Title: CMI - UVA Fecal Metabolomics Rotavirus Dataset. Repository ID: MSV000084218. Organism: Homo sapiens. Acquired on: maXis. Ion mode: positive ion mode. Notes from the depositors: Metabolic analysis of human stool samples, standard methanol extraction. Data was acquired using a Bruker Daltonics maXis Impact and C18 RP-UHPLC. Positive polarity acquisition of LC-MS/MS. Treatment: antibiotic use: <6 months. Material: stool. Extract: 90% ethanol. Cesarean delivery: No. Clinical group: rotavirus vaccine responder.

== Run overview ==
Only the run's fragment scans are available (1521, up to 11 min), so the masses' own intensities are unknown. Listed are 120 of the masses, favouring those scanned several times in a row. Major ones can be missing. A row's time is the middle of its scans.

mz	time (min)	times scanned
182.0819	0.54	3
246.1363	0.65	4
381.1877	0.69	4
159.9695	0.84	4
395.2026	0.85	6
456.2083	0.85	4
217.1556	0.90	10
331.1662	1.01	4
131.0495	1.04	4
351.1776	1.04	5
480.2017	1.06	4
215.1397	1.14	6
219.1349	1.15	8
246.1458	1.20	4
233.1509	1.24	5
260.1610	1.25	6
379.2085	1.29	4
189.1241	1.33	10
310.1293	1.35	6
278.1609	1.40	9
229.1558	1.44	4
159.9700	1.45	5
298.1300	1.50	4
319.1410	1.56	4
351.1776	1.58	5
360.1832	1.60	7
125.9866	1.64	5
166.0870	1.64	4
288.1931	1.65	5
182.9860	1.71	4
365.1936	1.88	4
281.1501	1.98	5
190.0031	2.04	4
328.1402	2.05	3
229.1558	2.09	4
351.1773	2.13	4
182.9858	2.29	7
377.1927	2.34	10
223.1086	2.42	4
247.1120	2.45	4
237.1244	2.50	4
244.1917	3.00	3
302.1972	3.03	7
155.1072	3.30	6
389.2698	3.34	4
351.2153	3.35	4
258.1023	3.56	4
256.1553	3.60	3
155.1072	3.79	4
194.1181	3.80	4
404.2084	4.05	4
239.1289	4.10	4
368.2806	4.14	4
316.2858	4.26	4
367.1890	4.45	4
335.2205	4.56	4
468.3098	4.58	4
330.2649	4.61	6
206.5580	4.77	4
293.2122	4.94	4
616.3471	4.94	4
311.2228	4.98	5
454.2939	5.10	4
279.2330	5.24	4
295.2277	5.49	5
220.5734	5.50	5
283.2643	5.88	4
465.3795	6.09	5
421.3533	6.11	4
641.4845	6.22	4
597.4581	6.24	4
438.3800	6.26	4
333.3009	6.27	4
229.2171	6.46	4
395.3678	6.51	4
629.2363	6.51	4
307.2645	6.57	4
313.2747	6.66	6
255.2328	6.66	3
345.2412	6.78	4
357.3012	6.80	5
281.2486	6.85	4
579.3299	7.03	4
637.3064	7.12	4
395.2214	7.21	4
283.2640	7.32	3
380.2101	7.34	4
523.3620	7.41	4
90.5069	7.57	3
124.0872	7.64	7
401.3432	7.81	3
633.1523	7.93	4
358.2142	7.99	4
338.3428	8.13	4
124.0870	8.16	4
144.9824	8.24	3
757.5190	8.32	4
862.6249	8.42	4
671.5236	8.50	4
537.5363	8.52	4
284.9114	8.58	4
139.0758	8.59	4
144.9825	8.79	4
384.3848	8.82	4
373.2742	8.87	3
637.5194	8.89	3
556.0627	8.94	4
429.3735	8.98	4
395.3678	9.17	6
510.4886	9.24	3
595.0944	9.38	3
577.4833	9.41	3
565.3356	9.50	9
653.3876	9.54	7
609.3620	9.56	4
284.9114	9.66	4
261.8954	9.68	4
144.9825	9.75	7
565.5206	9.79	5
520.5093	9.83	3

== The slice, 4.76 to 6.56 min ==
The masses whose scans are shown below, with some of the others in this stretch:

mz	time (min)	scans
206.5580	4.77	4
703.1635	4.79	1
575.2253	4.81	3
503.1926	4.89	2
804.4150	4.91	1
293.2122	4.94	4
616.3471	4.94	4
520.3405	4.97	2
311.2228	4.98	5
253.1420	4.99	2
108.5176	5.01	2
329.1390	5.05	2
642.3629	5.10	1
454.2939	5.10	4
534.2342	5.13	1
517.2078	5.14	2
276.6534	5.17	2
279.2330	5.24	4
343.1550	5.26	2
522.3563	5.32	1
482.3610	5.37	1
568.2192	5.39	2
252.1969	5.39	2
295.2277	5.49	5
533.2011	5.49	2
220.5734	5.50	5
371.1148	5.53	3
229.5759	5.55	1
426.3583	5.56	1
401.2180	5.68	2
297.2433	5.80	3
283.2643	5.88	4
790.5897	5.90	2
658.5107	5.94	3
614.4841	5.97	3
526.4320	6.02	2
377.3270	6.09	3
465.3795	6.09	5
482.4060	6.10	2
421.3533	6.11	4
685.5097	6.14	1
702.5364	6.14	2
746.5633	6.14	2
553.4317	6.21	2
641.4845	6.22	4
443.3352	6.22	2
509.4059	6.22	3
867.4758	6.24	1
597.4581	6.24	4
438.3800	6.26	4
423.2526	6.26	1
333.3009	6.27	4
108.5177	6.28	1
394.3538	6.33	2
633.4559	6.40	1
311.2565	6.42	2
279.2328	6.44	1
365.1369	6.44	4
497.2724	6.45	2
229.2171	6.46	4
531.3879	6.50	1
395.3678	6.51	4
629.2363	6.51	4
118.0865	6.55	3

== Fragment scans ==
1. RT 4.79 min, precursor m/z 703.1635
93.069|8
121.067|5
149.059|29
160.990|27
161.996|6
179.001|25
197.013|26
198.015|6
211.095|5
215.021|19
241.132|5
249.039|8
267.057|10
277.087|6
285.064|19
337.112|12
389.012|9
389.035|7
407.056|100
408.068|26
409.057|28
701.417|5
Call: The ion is best explained as C29H33F2N2O14S+.
Peak assignments:
- 93.069 C7H9+
- 121.067 C5H10FO2+
- 149.059 C9H9O2+
- 211.095 C12H16FS+
- 215.021 C5H8FO8+
- 285.064 C9H17O8S+

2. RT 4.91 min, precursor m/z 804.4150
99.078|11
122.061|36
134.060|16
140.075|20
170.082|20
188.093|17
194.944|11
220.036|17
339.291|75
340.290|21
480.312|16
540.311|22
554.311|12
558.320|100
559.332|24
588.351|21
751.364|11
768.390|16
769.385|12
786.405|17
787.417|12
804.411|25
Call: Precursor loses H2O to 786.405, 2 H2O to 768.390. No formula scored well. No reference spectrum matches.

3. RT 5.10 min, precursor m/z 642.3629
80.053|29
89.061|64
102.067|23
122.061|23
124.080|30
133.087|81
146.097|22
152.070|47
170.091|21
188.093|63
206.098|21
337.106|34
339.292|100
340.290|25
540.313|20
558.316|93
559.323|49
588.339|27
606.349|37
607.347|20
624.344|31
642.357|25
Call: Small ions: 146.097 C10H12N+, 133.087 C6H13O3+, 122.061 C7H8NO+. Often a marker: 133.087 (polyethylene glycol unit); isomers are possible. No formula scored well. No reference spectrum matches.

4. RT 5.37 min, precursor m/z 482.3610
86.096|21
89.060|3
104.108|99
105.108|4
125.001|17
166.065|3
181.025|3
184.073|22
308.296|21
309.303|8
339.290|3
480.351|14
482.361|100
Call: C24H53NO6P+; most likely C24H52NO6P as [M+H]+. No structure assigned.
Peak assignments:
- 86.096 C5H12N+
- 104.108 C5H14NO+
- 184.073 C5H15NO4P+
- 482.361 precursor

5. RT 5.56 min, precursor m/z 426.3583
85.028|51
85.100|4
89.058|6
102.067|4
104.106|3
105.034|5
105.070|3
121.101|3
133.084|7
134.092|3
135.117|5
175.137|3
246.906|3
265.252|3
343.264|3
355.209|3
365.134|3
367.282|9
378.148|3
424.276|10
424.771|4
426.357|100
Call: Ion formula C25H48NO4+; adduct and structure open. Likely class: Fatty Acyls.
Peak assignments:
- 85.028 C4H5O2+
- 85.100 C6H13+
- 104.106 C5H14NO+
- 105.034 C7H5O+
- 105.070 C8H9+
- 121.101 C9H13+
- 135.117 C10H15+
- 265.252 C18H33O+
- 426.357 precursor

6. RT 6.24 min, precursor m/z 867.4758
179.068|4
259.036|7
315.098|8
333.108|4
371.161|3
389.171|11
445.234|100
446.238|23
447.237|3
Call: Tentative composition C40H78NaO14P2+.
Peak assignments:
- 179.068 C8H12NaO3+
- 333.108 C12H23NaO7P+

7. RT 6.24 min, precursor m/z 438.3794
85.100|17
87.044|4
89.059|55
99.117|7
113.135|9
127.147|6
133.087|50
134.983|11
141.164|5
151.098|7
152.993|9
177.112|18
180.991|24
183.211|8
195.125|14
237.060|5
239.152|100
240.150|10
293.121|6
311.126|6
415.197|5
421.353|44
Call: C23H52NO6+; most likely C23H48O6 as [M+NH4]+. No structure assigned. Likely class: Organooxygen compounds.
Peak assignments:
- 87.044 C4H7O2+
- 99.117 C7H15+
- 141.164 C10H21+
- 183.211 C13H27+
- 421.353 C23H49O6+ loss of NH3

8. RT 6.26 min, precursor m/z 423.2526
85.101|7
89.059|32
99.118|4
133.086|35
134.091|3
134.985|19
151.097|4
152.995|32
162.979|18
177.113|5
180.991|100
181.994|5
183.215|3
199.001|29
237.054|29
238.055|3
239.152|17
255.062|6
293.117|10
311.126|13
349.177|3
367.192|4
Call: Tentatively dibutyl 2-dibutoxyphosphorylbutanedioate, CCCCOC(=O)CC(C(=O)OCCCC)P(=O)(OCCCC)OCCCC (C20H39O7P, [M+H]+).
Chance of each structure for C20H39O7P [M+H]+:
- dibutyl 2-dibutoxyphosphorylbutanedioate, CCCCOC(=O)CC(C(=O)OCCCC)P(=O)(OCCCC)OCCCC: 53%
- something else: 47%
Peak assignments:
- 85.101 C6H13+
- 89.059 C4H9O2+
- 133.086 C6H13O3+
- 134.985 C3H4O4P+
- 151.097 C6H15O4+
- 152.995 C3H6O5P+
- 162.979 C4H4O5P+
- 177.113 C8H17O4+
- 180.991 C4H6O6P+
- 199.001 C4H8O7P+
- 255.062 C8H16O7P+
- 311.126 C12H24O7P+

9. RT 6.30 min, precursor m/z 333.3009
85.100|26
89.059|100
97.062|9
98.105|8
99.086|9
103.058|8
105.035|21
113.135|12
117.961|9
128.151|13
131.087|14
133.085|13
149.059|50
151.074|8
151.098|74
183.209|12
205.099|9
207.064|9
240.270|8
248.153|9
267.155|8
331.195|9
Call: C19H41O4+; most likely C19H40O4 as [M+H]+. No structure assigned.

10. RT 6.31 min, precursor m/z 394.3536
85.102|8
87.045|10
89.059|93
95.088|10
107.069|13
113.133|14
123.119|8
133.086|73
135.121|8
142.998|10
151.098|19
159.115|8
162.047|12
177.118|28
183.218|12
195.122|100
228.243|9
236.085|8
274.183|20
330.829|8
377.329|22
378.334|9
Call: Tentative composition C21H48NO5+.

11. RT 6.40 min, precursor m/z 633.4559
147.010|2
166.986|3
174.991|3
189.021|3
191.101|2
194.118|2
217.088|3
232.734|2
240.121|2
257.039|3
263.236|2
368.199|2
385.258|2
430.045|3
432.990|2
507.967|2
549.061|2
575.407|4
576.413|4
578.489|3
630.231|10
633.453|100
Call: Tentative composition C32H66NaO10+. This ion alone may not settle the call.

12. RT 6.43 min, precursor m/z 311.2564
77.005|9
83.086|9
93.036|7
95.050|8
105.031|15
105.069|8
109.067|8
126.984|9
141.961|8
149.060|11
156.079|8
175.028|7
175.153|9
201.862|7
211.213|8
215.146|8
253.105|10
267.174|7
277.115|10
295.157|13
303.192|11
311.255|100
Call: Tentative composition C17H36NaO3+. This ion alone may not settle the call.

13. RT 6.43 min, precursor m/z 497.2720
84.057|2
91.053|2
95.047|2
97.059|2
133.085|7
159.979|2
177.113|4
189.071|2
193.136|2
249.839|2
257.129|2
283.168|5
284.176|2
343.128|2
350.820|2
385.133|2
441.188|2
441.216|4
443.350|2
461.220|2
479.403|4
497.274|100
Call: Tentative composition C24H42NaO9+. This ion alone may not settle the call.

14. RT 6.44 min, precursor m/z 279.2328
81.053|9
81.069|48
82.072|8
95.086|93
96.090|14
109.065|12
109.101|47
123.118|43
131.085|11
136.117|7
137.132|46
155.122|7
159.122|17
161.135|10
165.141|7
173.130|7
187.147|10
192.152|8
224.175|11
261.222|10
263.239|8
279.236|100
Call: Precursor loses H2O to 261.222. Small ions: 137.132 C10H17+, 109.101 C8H13+, 109.065 C7H9O+, 95.086 C7H11+. No formula scored well. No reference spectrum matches.

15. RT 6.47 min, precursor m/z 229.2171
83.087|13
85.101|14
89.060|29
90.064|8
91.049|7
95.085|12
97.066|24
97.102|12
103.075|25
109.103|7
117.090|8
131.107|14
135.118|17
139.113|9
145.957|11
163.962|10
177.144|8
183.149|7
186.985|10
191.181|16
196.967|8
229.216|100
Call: Ion formula C14H29O2+; adduct and structure open.

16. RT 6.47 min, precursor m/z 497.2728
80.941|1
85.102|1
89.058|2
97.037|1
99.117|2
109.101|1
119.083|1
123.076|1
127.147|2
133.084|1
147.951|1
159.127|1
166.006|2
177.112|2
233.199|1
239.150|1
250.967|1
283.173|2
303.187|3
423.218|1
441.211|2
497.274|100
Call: Ion formula C24H42NaO9+; adduct and structure open. This ion alone may not settle the call.

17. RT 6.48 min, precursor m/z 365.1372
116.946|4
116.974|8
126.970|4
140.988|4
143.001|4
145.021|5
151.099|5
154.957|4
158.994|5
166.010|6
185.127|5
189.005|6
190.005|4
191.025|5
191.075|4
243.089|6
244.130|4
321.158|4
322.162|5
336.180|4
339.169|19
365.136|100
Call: Tentative composition C20H22NaO5+. This scan alone may not settle the call.

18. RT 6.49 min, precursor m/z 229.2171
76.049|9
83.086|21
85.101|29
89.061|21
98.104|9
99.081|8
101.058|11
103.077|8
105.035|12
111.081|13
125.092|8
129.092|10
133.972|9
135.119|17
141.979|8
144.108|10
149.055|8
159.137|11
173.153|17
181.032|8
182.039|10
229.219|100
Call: Small ions: 99.081 C6H11O+, 89.061 C4H9O2+, 85.101 C6H13+, 83.086 C6H11+. Often a marker: 89.061 (polyethylene glycol unit); isomers are possible. Candidate ion formulas, none certain: C14H29O2+, score 0.34. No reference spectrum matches.

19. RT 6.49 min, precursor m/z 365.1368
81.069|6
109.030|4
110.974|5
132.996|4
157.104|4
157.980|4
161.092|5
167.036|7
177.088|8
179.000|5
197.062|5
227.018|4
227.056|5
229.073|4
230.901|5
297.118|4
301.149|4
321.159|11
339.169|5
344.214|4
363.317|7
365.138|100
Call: Tentative composition C20H22NaO5+. This scan alone may not settle the call.

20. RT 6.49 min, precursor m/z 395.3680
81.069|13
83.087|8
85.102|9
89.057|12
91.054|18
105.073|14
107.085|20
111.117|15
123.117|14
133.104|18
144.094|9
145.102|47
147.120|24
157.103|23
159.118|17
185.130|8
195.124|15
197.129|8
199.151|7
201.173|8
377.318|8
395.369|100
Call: Tentative composition C29H47+.

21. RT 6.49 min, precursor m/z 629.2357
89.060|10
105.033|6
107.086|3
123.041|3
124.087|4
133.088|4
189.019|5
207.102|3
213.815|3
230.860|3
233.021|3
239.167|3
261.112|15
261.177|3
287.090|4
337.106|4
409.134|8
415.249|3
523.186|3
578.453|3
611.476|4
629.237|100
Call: Small ions: 124.087 C6H10N3+, 107.086 C8H11+, 89.060 C4H9O2+. Often a marker: 89.060 (polyethylene glycol unit); isomers are possible. No formula scored well. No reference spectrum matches.

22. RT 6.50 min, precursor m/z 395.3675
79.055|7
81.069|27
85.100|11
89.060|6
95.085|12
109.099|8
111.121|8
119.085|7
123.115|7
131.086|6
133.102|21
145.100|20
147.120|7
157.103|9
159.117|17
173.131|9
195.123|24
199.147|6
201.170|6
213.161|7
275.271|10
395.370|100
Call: Ion formula C29H47+; adduct and structure open. This scan alone may not settle the call.

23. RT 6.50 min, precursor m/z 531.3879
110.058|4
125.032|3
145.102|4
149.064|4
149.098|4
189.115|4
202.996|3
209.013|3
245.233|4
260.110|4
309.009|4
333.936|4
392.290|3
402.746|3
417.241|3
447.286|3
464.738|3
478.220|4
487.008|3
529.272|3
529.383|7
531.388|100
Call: Tentative composition C27H56NaO8+. This ion alone may not settle the call.

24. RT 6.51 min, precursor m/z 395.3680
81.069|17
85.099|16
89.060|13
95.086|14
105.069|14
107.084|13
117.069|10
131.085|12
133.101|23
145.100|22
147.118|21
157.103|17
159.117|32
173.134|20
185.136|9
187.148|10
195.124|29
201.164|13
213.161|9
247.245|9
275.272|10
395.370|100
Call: Ion formula C29H47+; adduct and structure open. This scan alone may not settle the call.

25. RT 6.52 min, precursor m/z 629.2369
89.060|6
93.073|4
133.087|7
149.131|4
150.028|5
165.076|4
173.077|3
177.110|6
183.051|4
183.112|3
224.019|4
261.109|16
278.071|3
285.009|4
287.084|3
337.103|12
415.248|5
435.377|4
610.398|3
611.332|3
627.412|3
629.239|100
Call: Tentative composition C36H37O10+. This ion alone may not settle the call.

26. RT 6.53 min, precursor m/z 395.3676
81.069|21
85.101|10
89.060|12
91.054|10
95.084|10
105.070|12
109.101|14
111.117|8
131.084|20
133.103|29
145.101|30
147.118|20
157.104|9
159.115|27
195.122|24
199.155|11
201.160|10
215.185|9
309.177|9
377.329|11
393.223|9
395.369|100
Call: Tentative composition C29H47+. This scan alone may not settle the call.

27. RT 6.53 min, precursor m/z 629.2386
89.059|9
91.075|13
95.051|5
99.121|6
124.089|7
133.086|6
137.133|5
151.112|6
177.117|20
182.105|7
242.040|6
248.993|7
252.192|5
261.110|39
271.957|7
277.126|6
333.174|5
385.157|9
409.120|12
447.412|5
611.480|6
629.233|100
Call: Small ions: 151.112 C10H15O+, 137.133 C10H17+, 91.075 C4H11O2+. No formula scored well. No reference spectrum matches.

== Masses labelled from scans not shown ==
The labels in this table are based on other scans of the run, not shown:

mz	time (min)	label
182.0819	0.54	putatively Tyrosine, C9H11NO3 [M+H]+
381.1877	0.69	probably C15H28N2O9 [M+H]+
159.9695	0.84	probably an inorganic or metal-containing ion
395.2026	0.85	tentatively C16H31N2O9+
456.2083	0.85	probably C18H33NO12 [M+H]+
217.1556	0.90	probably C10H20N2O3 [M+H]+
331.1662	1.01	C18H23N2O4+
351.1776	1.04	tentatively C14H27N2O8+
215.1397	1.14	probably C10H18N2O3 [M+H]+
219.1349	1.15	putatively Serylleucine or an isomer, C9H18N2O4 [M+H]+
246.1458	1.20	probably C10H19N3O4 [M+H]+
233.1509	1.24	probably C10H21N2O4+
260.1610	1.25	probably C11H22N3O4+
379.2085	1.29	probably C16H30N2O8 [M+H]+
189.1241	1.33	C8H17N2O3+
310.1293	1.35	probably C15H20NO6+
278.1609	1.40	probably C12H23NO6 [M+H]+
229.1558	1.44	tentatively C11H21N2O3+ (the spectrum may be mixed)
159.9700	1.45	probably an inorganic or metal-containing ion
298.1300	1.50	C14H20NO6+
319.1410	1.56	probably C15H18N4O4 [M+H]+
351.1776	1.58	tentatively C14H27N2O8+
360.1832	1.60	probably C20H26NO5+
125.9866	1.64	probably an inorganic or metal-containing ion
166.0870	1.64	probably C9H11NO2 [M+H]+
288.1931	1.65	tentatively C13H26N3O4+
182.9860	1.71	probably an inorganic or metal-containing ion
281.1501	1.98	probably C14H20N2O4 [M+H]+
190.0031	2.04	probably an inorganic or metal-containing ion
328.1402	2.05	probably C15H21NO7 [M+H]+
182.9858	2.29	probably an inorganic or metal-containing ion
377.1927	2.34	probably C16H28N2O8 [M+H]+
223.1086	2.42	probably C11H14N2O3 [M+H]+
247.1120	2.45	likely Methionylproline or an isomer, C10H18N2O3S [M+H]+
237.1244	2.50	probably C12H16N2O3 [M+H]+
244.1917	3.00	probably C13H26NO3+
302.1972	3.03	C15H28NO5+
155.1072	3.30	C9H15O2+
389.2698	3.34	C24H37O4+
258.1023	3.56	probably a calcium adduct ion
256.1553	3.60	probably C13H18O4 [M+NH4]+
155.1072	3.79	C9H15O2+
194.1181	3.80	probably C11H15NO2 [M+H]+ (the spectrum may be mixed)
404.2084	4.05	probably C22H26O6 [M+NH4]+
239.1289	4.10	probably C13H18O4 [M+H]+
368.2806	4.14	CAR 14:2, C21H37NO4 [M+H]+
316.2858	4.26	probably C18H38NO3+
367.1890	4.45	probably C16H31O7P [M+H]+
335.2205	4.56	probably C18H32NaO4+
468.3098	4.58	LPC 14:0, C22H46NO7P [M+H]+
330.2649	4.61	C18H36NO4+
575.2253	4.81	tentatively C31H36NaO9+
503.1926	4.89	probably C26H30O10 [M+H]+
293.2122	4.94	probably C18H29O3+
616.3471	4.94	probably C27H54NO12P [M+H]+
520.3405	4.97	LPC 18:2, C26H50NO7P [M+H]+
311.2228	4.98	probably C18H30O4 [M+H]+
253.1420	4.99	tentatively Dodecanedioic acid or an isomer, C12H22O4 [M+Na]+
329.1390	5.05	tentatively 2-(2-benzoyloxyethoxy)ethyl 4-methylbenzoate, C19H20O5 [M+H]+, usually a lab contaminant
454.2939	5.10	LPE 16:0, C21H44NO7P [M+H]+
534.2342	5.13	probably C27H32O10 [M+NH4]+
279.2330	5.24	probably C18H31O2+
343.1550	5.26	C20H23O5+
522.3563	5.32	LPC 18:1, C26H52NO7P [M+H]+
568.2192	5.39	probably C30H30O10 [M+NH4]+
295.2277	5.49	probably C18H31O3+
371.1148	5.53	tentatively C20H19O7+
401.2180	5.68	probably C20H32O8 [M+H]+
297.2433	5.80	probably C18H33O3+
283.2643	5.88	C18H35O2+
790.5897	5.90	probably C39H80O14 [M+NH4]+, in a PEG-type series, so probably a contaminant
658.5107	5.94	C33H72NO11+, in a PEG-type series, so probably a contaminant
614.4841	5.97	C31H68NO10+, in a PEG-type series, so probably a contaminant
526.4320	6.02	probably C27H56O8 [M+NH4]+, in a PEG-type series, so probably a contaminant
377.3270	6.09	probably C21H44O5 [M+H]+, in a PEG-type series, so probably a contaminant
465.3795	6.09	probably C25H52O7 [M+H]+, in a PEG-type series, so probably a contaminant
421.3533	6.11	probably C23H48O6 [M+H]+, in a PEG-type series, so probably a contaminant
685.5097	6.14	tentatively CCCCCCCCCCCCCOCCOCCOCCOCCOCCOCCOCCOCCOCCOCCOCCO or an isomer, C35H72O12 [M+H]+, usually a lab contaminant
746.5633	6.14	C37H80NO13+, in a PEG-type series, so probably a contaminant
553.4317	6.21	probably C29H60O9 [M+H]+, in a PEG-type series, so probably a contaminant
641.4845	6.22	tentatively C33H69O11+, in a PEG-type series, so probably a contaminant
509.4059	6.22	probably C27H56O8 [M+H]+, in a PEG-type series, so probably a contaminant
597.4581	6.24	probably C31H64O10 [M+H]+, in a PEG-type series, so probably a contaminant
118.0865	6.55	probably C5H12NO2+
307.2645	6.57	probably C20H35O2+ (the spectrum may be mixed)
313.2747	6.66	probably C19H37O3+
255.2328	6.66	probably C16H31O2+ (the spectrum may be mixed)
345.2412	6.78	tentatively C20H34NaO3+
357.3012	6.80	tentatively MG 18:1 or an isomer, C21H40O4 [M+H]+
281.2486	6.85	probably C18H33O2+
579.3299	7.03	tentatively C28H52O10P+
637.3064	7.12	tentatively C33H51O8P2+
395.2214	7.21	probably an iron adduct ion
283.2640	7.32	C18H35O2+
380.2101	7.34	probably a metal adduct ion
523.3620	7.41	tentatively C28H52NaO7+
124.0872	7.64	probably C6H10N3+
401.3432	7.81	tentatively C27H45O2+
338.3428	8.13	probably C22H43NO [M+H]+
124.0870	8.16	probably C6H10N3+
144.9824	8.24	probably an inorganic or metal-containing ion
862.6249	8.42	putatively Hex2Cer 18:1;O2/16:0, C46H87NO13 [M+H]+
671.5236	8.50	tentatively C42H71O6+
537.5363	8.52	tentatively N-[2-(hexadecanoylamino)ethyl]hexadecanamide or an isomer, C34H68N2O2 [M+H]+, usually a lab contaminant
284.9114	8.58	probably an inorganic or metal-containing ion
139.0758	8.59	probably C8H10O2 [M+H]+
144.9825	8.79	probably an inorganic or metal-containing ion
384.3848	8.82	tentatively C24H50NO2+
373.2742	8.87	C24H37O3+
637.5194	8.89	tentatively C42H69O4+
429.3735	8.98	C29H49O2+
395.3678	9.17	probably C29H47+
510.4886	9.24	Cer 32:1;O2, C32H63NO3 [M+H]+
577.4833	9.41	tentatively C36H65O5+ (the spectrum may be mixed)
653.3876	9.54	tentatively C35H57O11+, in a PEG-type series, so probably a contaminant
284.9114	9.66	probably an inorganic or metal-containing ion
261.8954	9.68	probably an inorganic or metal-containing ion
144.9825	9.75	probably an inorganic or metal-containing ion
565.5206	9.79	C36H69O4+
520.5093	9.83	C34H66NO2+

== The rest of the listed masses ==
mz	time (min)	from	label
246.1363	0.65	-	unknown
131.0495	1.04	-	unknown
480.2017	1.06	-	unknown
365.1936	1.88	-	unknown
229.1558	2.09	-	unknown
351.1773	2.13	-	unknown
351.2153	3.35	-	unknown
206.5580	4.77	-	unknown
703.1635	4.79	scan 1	C29H33F2N2O14S+
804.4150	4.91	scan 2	unknown
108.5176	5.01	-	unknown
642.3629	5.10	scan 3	unknown
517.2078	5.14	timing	probably [M+H]+ of the molecule that gives 534.2342 (C27H32O10)
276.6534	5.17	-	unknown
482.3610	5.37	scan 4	probably C24H52NO6P [M+H]+
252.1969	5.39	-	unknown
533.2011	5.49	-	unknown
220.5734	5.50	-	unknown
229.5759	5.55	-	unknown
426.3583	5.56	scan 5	C25H48NO4+
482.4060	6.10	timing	probably [M+NH4]+ of the molecule that gives 465.3795 (C25H52O7), in a PEG-type series, so probably a contaminant
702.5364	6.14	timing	probably [M+NH4]+ of the molecule that gives 685.5097 (C35H72O12), usually a lab contaminant
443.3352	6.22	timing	probably [M+Na]+ of the molecule that gives 438.3800 (C23H48O6), in a PEG-type series, so probably a contaminant
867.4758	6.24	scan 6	tentatively C40H78NaO14P2+
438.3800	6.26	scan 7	probably C23H48O6 [M+NH4]+, in a PEG-type series, so probably a contaminant
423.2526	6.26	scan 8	tentatively dibutyl 2-dibutoxyphosphorylbutanedioate, C20H39O7P [M+H]+, usually a lab contaminant
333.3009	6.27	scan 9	probably C19H40O4 [M+H]+, in a PEG-type series, so probably a contaminant
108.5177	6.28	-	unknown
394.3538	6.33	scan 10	tentatively C21H48NO5+, in a PEG-type series, so probably a contaminant
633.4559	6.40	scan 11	tentatively C32H66NaO10+
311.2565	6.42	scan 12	tentatively C17H36NaO3+
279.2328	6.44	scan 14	unknown
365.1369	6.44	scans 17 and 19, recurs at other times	tentatively C20H22NaO5+ (perhaps background, or a peak's tail)
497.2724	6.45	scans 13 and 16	tentatively C24H42NaO9+
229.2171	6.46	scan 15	probably C14H29O2+
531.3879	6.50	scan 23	tentatively C27H56NaO8+
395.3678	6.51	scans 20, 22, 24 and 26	tentatively C29H47+
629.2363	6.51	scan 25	tentatively C36H37O10+
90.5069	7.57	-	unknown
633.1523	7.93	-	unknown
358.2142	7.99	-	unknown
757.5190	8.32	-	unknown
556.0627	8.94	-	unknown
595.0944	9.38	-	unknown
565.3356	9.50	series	probably a PEG-type polymer or detergent, in a series with steps of C2H4O
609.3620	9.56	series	probably a PEG-type polymer or detergent, in a series with steps of C2H4O

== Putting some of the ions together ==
- At 5.13 min, 2 masses probably come from one molecule, C27H32O10: 534.2342 [M+NH4]+ and 517.2078 [M+H]+.
- At 6.09 min, 2 masses probably come from one molecule, C25H52O7, in a PEG-type series, so probably a contaminant: 465.3795 [M+H]+ and 482.4060 [M+NH4]+.
- At 6.14 min, 2 masses probably come from one molecule, tentatively CCCCCCCCCCCCCOCCOCCOCCOCCOCCOCCOCCOCCOCCOCCOCCO or an isomer (C35H72O12), usually a lab contaminant: 685.5097 [M+H]+ and 702.5364 [M+NH4]+.
- At 6.26 min, 2 masses probably come from one molecule, C23H48O6, in a PEG-type series, so probably a contaminant: 438.3800 [M+NH4]+ and 443.3352 [M+Na]+.